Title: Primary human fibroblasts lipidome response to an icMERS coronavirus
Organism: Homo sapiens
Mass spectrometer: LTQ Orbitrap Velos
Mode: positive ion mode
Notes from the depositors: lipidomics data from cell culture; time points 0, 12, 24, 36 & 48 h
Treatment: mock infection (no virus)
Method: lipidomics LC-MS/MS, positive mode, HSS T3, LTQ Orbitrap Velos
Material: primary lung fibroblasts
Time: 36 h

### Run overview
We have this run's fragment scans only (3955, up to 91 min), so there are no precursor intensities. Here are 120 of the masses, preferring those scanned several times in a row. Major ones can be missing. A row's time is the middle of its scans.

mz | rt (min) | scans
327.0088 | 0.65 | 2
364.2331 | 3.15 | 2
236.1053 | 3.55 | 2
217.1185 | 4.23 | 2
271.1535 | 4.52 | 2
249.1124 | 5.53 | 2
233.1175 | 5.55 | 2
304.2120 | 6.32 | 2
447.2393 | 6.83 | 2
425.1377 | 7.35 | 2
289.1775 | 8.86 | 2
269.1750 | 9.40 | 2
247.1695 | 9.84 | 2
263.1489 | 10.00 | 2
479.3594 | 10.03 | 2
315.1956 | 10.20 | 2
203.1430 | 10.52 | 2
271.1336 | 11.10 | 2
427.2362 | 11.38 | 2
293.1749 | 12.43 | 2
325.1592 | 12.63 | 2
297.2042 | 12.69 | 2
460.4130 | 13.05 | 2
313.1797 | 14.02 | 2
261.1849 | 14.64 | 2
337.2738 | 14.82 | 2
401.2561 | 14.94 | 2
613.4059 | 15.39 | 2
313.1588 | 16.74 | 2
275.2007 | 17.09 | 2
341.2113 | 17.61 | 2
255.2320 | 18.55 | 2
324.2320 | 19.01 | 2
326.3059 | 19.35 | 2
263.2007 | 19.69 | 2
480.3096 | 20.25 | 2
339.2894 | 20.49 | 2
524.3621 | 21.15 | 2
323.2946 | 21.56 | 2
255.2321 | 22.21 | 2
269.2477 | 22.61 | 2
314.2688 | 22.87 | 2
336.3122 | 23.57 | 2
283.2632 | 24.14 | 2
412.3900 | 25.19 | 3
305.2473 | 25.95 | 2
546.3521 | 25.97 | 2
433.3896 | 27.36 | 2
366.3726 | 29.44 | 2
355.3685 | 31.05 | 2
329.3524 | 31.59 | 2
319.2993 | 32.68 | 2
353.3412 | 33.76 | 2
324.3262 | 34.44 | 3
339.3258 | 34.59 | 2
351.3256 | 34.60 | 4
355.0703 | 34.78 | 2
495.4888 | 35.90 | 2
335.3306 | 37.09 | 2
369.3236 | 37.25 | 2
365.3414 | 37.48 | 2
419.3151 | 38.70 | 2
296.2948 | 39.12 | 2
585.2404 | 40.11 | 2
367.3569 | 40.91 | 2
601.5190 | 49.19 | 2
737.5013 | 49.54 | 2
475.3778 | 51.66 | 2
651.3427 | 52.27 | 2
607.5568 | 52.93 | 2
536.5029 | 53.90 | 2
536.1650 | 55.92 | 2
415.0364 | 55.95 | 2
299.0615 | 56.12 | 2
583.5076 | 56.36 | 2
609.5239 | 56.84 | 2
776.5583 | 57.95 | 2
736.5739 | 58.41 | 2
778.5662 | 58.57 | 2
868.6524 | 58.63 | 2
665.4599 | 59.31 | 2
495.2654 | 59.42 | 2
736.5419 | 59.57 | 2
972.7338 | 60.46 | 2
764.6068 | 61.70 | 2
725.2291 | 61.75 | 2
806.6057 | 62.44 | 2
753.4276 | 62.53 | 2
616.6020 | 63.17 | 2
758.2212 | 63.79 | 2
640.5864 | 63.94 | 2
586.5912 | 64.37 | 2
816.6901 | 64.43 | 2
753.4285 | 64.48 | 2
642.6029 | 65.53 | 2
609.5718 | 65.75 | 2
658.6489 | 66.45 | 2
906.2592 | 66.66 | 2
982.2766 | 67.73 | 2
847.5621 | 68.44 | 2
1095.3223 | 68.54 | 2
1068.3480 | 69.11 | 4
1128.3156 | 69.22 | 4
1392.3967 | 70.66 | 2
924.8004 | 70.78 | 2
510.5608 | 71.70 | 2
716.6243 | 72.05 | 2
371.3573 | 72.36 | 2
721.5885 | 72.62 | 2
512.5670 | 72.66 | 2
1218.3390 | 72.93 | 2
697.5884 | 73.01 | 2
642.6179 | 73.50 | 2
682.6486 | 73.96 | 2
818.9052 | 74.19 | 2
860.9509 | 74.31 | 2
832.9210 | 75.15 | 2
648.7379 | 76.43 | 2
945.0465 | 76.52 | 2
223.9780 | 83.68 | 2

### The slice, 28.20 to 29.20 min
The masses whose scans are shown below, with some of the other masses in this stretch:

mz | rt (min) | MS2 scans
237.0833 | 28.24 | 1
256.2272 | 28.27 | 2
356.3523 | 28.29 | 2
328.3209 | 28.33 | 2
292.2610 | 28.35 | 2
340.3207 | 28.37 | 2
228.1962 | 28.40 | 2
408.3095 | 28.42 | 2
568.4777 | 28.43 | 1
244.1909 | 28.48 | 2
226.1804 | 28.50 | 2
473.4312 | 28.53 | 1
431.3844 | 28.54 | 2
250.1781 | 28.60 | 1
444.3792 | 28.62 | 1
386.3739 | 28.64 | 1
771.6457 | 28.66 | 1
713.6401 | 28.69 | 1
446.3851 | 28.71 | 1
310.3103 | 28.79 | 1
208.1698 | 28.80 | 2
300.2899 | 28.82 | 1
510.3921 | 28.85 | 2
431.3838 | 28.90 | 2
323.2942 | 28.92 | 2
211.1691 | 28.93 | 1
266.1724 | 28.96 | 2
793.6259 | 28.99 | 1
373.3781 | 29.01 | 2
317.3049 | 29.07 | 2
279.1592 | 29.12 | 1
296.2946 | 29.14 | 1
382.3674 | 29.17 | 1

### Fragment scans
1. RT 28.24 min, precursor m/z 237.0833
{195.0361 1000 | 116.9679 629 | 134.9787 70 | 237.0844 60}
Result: Reads as inorganic or metal-containing ion. Estimated probability 0.93.

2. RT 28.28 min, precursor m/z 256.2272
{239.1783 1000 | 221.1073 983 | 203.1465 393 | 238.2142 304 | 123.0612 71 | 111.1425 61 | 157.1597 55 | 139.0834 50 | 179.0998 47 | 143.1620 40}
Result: Tentative composition C15H30NO2+. Much of the strong signal is not assigned to this ion.

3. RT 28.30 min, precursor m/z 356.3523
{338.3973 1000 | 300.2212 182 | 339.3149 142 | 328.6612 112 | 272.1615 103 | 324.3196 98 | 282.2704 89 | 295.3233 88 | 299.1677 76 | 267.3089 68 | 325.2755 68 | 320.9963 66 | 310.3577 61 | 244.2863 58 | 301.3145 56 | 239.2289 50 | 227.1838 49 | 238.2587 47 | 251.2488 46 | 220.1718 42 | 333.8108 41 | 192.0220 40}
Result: Tentative composition C22H46NO2+. Much of the strong signal is not assigned to this ion.

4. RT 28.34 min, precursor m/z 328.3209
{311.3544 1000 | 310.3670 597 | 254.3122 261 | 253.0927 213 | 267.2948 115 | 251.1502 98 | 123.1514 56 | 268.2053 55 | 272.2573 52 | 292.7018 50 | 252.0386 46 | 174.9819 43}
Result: Tentative composition C20H42NO2+. Much of the strong signal is not assigned to this ion.

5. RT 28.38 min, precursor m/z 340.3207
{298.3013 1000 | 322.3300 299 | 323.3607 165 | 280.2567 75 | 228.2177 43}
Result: The ion is C21H42NO2+. A better scan would help confirm this. Much of the strong signal is not assigned to this ion.

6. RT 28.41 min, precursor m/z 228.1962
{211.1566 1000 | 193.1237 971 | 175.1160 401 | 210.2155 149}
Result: The ion is C13H26NO2+. A better scan would help confirm this. Much of the strong signal is not assigned to this ion.

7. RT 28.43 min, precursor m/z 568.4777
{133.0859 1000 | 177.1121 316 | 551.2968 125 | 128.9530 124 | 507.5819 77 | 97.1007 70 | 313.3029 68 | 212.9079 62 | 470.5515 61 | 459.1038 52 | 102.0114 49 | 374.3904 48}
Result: Ion C30H66NO8+, likely [M+NH4]+ of C30H62O8; structure open. Estimated probability 0.80.
Fragment ions:
- 97.1007 C7H13+
Structure candidates for C30H62O8 [M+NH4]+, most likely first:
- CCCCCCCCCCCCCCCCOCCOCCOCCOCCOCCOCCOCCO 44%
- CCCCCCCCOCCOCCOCCOCCOCCOCCOCCOCCCCCCCC 4%
- CCCCCCCCCCCCCOCC(C)OCC(C)OCC(C)OCCOCCOCCOCCO 3%
- other 49%

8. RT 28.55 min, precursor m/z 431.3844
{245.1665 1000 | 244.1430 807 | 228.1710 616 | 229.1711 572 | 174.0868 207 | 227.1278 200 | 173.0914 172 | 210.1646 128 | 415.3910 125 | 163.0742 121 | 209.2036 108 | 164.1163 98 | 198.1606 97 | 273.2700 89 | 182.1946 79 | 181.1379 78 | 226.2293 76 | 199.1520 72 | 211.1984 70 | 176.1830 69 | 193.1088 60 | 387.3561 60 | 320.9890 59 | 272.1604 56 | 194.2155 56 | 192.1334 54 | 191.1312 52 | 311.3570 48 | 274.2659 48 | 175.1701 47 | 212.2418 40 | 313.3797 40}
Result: Fragments with one fitting formula: 174.0868 C6H12N3O3+, 173.0914 C7H13N2O3+.

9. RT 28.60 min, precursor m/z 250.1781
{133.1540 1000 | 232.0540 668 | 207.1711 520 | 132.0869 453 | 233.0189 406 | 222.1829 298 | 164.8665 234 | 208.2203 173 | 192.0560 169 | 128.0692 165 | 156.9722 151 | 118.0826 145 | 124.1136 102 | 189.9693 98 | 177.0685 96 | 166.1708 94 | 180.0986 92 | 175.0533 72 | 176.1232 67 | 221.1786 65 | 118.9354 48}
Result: The ion is C13H25NNaO2+. This ion alone may not settle the call.

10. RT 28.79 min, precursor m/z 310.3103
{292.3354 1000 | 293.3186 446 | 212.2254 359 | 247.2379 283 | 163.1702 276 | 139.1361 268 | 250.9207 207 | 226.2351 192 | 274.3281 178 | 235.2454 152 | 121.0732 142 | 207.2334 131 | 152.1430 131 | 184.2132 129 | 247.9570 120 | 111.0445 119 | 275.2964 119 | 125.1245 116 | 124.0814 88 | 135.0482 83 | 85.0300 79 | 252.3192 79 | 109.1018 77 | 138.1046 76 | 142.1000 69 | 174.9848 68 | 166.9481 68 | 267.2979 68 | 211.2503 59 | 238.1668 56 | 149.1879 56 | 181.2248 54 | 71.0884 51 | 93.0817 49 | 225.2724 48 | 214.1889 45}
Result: Tentative composition C20H40NO+.

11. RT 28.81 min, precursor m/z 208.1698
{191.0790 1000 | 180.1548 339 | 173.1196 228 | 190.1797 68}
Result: The ion is C13H22NO+. A better scan would help confirm this. Much of the strong signal is not assigned to this ion.

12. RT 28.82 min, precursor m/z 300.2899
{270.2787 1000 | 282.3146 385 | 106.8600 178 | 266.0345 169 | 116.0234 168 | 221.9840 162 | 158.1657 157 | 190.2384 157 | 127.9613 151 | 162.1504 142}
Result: The ion is C18H38NO2+.

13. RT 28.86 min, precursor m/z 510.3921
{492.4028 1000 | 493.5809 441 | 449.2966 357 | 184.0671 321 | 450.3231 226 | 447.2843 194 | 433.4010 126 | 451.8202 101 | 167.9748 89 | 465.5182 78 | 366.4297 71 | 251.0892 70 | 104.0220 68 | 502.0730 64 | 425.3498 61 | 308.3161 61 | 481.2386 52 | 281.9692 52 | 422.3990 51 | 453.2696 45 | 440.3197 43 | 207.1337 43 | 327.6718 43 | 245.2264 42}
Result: The ion is C26H57NO6P+. A better scan would help confirm this. Much of the strong signal is not assigned to this ion.

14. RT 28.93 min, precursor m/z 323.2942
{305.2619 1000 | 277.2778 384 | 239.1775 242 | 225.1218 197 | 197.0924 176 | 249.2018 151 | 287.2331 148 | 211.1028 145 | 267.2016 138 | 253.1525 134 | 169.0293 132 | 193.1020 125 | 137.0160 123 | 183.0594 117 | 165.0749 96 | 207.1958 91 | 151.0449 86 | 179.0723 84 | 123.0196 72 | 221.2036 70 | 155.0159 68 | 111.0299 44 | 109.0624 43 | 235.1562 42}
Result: The ion is C21H39O2+. A better scan would help confirm this. Much of the strong signal is not assigned to this ion.

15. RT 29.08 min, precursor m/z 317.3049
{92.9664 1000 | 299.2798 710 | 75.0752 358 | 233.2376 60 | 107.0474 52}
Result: Tentative composition C19H41O3+. Much of the strong signal is not assigned to this ion.

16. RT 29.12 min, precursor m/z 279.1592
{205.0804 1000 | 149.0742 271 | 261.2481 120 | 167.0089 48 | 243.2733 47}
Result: The ion is C16H23O4+. A better scan would help confirm this. Much of the strong signal is not assigned to this ion.

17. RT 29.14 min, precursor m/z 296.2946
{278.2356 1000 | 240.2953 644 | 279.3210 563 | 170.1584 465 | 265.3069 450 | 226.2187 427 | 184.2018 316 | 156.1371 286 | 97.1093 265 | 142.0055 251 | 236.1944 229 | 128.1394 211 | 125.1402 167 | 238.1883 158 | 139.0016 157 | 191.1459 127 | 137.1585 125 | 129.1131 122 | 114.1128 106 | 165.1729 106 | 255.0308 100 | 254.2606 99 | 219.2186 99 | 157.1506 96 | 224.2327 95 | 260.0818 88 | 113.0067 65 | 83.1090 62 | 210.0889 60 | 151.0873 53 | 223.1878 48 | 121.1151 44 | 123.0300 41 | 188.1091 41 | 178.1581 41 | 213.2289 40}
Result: Tentative composition C19H38NO+. A better scan would help confirm this. Much of the strong signal is not assigned to this ion.

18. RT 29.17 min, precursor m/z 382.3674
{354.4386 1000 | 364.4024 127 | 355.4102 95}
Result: Tentative composition C24H48NO2+. Much of the strong signal is not assigned to this ion.

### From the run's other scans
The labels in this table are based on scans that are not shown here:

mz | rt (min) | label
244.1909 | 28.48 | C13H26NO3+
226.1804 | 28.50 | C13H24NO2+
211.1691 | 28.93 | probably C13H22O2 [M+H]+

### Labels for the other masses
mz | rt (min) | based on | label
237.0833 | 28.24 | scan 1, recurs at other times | probably an inorganic or metal-containing ion (perhaps background, or a peak's tail)
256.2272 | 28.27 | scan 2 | tentatively C15H30NO2+ (the spectrum may be mixed)
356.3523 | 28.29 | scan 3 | tentatively C22H46NO2+ (the spectrum may be mixed)
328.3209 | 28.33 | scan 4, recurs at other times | tentatively C20H42NO2+ (the spectrum may be mixed) (perhaps background, or a peak's tail)
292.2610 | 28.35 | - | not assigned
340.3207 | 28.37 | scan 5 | probably C21H42NO2+ (the spectrum may be mixed)
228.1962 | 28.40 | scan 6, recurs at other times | probably C13H26NO2+ (the spectrum may be mixed) (perhaps background, or a peak's tail)
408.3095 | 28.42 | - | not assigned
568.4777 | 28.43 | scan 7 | probably C30H62O8 [M+NH4]+
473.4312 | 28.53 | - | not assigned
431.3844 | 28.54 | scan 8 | not assigned
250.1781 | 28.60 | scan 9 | probably C13H25NNaO2+
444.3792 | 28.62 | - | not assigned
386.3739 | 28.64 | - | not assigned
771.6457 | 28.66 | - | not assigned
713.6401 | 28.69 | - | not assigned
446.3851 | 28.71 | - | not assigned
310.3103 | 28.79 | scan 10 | tentatively C20H40NO+
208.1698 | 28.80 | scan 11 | probably C13H22NO+ (the spectrum may be mixed)
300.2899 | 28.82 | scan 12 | probably C18H38NO2+
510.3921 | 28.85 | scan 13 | probably C26H57NO6P+ (the spectrum may be mixed)
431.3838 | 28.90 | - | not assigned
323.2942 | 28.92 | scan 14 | probably C21H39O2+ (the spectrum may be mixed)
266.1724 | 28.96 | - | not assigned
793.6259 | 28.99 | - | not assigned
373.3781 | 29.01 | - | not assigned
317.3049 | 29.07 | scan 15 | tentatively C19H41O3+ (the spectrum may be mixed)
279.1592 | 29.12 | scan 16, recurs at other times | probably C16H23O4+ (the spectrum may be mixed) (perhaps background, or a peak's tail)
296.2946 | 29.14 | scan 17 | tentatively C19H38NO+ (the spectrum may be mixed)
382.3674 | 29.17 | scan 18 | tentatively C24H48NO2+ (the spectrum may be mixed)